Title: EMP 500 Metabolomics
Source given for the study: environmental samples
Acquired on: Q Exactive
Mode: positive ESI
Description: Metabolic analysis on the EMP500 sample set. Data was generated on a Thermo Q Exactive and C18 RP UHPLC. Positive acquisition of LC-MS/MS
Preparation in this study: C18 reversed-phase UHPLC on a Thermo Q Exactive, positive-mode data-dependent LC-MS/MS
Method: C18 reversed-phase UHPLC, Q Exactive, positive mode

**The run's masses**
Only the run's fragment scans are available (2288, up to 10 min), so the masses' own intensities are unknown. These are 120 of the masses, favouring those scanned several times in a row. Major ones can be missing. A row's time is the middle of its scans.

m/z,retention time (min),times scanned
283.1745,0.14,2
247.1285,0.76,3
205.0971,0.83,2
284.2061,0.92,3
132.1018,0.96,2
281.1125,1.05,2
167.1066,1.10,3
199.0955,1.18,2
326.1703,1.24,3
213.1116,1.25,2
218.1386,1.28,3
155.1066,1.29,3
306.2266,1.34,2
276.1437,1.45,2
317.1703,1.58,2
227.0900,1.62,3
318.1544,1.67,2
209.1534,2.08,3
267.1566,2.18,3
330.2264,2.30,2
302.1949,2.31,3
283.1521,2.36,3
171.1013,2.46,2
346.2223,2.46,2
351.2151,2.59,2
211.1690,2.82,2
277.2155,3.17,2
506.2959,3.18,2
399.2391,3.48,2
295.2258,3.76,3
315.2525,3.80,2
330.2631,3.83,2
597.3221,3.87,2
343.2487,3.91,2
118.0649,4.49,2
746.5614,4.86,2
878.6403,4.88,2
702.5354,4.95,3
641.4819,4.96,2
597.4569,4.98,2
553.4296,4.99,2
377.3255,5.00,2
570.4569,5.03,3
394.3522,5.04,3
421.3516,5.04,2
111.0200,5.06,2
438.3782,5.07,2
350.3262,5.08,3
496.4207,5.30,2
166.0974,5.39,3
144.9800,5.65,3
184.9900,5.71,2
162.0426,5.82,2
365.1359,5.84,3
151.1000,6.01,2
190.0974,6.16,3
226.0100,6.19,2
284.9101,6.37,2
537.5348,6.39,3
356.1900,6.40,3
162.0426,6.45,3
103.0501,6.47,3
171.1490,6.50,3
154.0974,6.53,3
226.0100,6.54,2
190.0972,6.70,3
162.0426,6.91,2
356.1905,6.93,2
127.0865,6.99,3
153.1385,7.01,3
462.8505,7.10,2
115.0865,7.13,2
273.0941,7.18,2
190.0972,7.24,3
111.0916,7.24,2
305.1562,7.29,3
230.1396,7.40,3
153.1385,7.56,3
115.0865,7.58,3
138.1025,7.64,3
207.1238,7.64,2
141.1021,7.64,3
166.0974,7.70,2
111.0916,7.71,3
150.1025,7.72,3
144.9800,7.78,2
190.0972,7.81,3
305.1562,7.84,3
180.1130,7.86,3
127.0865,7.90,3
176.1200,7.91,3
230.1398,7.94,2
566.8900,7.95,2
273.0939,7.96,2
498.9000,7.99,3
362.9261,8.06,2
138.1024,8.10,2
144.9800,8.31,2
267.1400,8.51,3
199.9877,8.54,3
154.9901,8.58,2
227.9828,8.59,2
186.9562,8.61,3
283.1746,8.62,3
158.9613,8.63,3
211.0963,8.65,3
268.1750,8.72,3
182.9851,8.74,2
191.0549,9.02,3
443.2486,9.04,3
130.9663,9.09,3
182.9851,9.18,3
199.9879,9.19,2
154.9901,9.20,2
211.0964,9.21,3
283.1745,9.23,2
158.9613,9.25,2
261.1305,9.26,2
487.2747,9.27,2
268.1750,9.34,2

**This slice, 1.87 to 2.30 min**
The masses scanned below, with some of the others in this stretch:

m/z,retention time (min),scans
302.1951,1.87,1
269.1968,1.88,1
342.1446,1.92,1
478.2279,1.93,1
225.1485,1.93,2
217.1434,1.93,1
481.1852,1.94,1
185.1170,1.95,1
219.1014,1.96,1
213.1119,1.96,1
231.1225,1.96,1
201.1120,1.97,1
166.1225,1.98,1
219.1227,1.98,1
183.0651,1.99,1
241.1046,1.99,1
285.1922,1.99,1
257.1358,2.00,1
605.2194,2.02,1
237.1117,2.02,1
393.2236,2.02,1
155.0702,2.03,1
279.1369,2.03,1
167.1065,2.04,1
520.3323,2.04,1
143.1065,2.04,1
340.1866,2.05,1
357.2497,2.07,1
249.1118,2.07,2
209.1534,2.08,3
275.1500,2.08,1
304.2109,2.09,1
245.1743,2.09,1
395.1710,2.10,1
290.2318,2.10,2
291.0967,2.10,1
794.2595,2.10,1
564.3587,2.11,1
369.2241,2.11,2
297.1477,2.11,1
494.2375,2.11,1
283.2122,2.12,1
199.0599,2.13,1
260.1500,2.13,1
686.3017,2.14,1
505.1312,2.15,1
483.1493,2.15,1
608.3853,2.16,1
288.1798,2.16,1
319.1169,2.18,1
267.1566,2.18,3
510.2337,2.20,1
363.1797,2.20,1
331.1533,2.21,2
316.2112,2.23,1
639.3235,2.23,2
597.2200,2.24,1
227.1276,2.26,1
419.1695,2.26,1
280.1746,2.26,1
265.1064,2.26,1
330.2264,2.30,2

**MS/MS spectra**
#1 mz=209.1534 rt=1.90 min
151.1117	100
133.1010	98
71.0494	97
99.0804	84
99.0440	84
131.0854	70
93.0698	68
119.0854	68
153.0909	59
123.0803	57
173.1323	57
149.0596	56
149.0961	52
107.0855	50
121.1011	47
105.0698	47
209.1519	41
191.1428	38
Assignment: Ion formula C13H21O2+; adduct and structure open.

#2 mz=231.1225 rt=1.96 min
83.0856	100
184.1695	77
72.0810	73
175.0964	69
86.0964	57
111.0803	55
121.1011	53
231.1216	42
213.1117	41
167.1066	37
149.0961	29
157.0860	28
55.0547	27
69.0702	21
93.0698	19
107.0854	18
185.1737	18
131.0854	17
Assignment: Mass differences fit H2O to 213.1117, CH2O2 + H2O to 167.1066, C6H10O5 to 69.0702. Fragments with one fitting formula: 121.1011 C9H13+, 111.0803 C7H11O+, 86.0964 C5H12N+, 83.0856 C6H11+, 72.0810 C4H10N+.

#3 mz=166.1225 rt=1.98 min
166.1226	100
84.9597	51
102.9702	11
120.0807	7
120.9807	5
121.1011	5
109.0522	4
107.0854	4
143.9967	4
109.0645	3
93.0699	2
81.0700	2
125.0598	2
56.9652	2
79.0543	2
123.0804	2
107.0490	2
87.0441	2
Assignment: Mass differences fit C2H6O to 120.0807. Ion formula C10H16NO+; adduct and structure open.

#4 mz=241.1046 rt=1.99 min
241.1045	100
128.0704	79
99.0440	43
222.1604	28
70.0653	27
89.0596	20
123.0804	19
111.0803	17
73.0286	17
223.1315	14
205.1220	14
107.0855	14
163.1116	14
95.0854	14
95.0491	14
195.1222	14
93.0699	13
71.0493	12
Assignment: Fragments with one fitting formula: 111.0803 C7H11O+, 99.0440 C5H7O2+, 89.0596 C4H9O2+, 73.0286 C3H5O2+, 70.0653 C4H8N+.

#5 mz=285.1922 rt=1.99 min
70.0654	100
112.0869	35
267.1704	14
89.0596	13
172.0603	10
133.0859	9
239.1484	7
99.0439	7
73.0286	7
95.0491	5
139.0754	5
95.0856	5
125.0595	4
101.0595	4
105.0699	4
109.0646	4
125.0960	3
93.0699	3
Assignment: Fragments with one fitting formula: 112.0869 C5H10N3+, 95.0491 C6H7O+, 73.0286 C3H5O2+, 70.0654 C4H8N+. Ranked ion formulas (unconfirmed): C13H25N4O3+, score 0.12.

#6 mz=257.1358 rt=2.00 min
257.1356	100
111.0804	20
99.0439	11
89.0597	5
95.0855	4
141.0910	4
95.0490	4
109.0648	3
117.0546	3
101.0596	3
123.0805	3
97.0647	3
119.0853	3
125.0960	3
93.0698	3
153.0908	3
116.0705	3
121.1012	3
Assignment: Likely formula C11H22O5 ([M+Na]+, ion C11H22NaO5+). Another ion of the same compound would help confirm this.

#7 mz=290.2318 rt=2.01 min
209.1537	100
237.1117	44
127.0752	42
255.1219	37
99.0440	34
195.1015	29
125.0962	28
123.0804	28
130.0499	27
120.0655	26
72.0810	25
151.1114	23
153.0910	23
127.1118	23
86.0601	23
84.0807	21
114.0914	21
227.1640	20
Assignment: Best ion formula, uncertain: C15H32NO4+. This scan alone may not settle the call.

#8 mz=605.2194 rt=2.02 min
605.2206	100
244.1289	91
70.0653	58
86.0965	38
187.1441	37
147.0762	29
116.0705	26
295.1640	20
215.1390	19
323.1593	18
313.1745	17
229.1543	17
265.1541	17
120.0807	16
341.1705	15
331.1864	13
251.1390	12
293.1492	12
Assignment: Fragments with one fitting formula: 147.0762 C5H11N2O3+, 120.0807 C8H10N+, 116.0705 C5H10NO2+, 86.0965 C5H12N+, 70.0653 C4H8N+. Ranked ion formulas (unconfirmed): C26H33N6O11+, score 0.09.

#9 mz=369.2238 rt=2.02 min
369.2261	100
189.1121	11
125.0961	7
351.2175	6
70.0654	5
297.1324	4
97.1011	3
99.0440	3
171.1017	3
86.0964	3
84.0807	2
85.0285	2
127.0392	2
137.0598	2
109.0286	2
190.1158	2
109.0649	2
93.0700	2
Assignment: Fragments with one fitting formula: 171.1017 C9H15O3+, 125.0961 C8H13O+, 99.0440 C5H7O2+, 97.1011 C7H13+, 70.0654 C4H8N+.

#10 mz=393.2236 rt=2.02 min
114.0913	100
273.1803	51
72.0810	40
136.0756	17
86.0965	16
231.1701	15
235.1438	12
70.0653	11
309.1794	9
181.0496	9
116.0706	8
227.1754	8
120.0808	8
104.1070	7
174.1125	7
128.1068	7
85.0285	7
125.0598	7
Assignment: Mass differences fit C6H10O5 to 231.1701. Fragments with one fitting formula: 136.0756 C8H10NO+, 114.0913 C6H12NO+, 86.0965 C5H12N+, 72.0810 C4H10N+, 70.0653 C4H8N+.

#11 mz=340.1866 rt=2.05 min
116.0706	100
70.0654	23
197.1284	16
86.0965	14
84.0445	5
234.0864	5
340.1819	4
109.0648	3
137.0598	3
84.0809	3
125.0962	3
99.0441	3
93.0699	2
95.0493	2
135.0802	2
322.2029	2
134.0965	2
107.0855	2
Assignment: Tentatively CCC(C)C(NC(=O)C1CCC(=O)N1)C(=O)N1CCCC1C(=O)O or a related isomer (C16H25N3O5, [M+H]+).

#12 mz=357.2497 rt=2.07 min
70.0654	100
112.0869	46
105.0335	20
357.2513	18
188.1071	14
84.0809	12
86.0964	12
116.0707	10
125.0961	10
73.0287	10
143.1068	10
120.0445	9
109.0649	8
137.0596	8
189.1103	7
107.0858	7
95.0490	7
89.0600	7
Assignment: Fragments with one fitting formula: 116.0707 C5H10NO2+, 112.0869 C5H10N3+, 86.0964 C5H12N+, 84.0809 C5H10N+, 70.0654 C4H8N+. Ranked ion formulas (unconfirmed): C17H33N4O4+, score 0.31.

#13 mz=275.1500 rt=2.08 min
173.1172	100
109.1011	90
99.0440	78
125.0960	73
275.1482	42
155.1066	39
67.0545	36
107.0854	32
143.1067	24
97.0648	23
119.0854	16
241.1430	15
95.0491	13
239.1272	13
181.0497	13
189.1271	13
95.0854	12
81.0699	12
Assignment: Likely formula C13H22O6 ([M+H]+, ion C13H23O6+).

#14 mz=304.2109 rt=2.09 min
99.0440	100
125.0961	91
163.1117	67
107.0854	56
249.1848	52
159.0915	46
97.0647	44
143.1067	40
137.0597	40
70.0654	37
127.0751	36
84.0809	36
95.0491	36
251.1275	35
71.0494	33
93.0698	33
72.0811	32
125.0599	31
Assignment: A weak lead: CAR 8:0;O, C15H29NO5, [M+H]+. This scan alone may not settle the call.

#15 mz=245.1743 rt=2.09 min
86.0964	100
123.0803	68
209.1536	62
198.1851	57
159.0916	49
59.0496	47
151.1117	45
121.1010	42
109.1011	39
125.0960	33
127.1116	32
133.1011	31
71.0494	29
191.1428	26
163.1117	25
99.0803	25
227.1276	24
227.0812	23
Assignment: Mass differences fit 2 H2O to 209.1536, 3 H2O to 191.1428. Fragments with one fitting formula: 159.0916 C10H11N2+, 125.0960 C8H13O+, 109.1011 C8H13+, 86.0964 C5H12N+, 59.0496 C3H7O+.

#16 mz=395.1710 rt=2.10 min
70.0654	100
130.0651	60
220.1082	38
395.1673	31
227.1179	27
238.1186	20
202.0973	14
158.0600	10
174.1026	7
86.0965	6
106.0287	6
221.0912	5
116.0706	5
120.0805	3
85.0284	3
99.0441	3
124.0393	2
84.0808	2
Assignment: Likely formula C21H22N4O4 ([M+H]+, ion C21H23N4O4+).

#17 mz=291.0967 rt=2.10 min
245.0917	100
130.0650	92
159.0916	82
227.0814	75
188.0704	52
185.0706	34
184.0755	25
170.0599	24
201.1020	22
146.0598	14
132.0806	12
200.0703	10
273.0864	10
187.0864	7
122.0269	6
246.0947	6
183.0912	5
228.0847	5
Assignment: Mass differences fit CH2O2 to 245.0917, CH2O2 + H2O to 227.0814. [M+H]+ of C14H14N2O5; best candidate, uncertain: Malonyltryptophan, O=C(O)CC(=O)NC(Cc1c[nH]c2ccccc12)C(=O)O.
Candidates for C14H14N2O5 [M+H]+, with the chance of each:
  0.68 Malonyltryptophan, O=C(O)CC(=O)NC(Cc1c[nH]c2ccccc12)C(=O)O
  0.32 something else

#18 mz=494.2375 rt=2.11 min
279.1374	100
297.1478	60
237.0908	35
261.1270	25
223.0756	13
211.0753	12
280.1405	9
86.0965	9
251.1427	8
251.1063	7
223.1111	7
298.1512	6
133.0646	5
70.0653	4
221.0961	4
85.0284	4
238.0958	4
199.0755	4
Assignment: Ion formula C25H36NO9+; adduct and structure open.

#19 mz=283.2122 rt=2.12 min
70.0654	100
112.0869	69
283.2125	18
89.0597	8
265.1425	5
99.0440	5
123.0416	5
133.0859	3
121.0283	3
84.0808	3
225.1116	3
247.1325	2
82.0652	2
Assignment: Fragments with one fitting formula: 112.0869 C5H10N3+, 70.0654 C4H8N+. Ranked ion formulas (unconfirmed): C14H27N4O2+, score 0.19.

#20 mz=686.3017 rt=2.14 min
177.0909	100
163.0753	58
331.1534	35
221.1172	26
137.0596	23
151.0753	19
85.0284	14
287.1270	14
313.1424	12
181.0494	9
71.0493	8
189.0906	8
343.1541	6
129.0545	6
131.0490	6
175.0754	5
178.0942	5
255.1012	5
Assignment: Likely formula C32H44O15 ([M+NH4]+, ion C32H48NO15+).
Candidates for C32H44O15 [M+NH4]+, with the chance of each:
  0.18 COc1cc(C2Oc3c(OC)cc(CCCO)cc3C2COC2OC(COC3OC(C)C(O)C(O)C3O)C(O)C(O)C2O)ccc1O
  0.14 COc1cc(C2Oc3c(OC)cc(CCCOC4OC(CO)C(O)C(O)C4O)cc3C2COC2OC(C)C(O)C(O)C2O)ccc1O
  0.06 COc1cc(C2Oc3c(OC)cc(CCCO)cc3C2COC2OC(CO)C(O)C(O)C2O)ccc1OC1OC(C)C(O)C(O)C1O (in silico)
  0.62 something else

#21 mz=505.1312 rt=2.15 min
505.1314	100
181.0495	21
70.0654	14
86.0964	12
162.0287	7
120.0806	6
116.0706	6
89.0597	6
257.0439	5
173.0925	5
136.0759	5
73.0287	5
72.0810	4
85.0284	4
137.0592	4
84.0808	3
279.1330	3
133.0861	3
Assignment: Fragments with one fitting formula: 120.0806 C8H10N+, 116.0706 C5H10NO2+, 89.0597 C4H9O2+, 86.0964 C5H12N+, 70.0654 C4H8N+.

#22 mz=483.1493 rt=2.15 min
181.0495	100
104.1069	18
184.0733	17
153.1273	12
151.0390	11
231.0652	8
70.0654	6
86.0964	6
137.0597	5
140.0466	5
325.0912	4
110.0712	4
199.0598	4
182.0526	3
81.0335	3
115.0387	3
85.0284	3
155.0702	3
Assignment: Likely formula C22H26O12 ([M+H]+, ion C22H27O12+).
Candidates for C22H26O12 [M+H]+, with the chance of each:
  0.13 COc1cc(OC2OC(COC(=O)c3cc(OC)c(O)c(OC)c3)C(O)C(O)C2O)ccc1O
  0.07 4-Hydroxy-2-methoxyphenol 1-O-(6-O-syringoyl)glucoside, COc1cc(O)ccc1OC1OC(COC(=O)c2cc(OC)c(O)c(OC)c2)C(O)C(O)C1O
  0.80 something else

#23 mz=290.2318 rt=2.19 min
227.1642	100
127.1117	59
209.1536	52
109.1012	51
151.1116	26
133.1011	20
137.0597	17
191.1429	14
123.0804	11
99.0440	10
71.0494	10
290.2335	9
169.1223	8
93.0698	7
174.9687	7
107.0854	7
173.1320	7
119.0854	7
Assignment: Likely formula C15H28O4 ([M+NH4]+, ion C15H32NO4+).

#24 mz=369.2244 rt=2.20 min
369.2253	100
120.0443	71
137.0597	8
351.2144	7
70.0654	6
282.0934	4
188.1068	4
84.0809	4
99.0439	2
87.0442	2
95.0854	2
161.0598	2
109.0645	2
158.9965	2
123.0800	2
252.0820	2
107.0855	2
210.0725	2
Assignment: Fragments with one fitting formula: 84.0809 C5H10N+, 70.0654 C4H8N+.

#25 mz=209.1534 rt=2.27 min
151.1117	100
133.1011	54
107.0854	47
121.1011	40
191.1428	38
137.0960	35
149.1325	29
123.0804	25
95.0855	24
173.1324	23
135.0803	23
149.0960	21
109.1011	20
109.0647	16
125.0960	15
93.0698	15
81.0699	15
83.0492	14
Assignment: Ion formula C13H21O2+; adduct and structure open.

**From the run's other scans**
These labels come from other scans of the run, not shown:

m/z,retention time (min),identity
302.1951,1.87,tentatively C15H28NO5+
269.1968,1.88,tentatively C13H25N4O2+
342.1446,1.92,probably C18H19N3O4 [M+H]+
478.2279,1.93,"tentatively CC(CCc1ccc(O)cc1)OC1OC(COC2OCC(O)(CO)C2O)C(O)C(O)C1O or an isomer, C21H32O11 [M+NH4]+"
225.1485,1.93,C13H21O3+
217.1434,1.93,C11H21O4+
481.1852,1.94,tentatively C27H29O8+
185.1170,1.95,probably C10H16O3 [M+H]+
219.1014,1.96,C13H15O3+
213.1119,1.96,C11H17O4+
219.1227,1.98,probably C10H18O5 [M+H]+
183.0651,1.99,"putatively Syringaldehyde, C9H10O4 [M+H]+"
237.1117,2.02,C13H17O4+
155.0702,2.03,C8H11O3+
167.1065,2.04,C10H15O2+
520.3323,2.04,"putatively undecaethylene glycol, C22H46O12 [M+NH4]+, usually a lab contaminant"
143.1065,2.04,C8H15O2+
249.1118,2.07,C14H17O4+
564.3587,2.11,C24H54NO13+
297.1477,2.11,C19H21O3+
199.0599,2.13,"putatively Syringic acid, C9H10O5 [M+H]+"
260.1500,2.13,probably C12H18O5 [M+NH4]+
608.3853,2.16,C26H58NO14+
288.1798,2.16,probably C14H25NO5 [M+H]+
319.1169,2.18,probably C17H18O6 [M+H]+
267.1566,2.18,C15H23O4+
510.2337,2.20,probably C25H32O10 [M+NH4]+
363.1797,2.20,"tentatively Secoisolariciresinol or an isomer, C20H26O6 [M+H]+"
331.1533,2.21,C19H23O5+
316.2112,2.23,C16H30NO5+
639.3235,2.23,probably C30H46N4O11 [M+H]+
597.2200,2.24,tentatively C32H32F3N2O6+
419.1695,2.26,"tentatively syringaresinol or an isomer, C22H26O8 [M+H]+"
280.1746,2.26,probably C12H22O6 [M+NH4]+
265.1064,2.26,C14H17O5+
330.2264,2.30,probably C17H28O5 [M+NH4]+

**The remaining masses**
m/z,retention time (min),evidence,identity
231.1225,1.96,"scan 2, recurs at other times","not assigned (perhaps background, or a peak's tail)"
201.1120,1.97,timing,probably [M+H-H2O]+ of the molecule that gives 219.1227 (C10H18O5)
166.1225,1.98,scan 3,probably C10H16NO+
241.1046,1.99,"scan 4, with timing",probably [M+Na]+ of the molecule that gives 219.1227 (C10H18O5)
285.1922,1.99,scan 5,not assigned
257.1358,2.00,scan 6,probably C11H22O5 [M+Na]+
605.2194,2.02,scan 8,not assigned
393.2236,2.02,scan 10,not assigned
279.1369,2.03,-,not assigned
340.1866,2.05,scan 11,"tentatively CCC(C)C(NC(=O)C1CCC(=O)N1)C(=O)N1CCCC1C(=O)O or an isomer, C16H25N3O5 [M+H]+"
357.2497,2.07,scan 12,not assigned
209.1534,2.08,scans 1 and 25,C13H21O2+
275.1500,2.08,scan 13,probably C13H22O6 [M+H]+
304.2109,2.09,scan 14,"tentatively CAR 8:0;O, C15H29NO5 [M+H]+"
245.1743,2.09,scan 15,not assigned
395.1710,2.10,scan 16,probably C21H22N4O4 [M+H]+
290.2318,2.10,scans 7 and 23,probably C15H28O4 [M+NH4]+
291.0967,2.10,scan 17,"tentatively Malonyltryptophan, C14H14N2O5 [M+H]+"
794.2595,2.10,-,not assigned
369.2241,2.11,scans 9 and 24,not assigned
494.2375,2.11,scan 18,C25H36NO9+
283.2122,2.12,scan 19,not assigned
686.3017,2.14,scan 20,probably C32H44O15 [M+NH4]+
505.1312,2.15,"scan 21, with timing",probably [M+Na]+ of the molecule that gives 483.1493 (C22H26O12)
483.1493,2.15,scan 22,probably C22H26O12 [M+H]+
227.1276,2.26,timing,probably [M+H-2H2O]+ of the molecule that gives 280.1746 (C12H22O6)

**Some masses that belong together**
- At 1.98 min, 3 masses probably come from one molecule, C10H18O5: 219.1227 [M+H]+, 241.1046 [M+Na]+ and 201.1120 [M+H-H2O]+.
- At 2.15 min, 2 masses probably come from one molecule, C22H26O12: 483.1493 [M+H]+ and 505.1312 [M+Na]+.
- At 2.26 min, 2 masses probably come from one molecule, C12H22O6: 280.1746 [M+NH4]+ and 227.1276 [M+H-2H2O]+.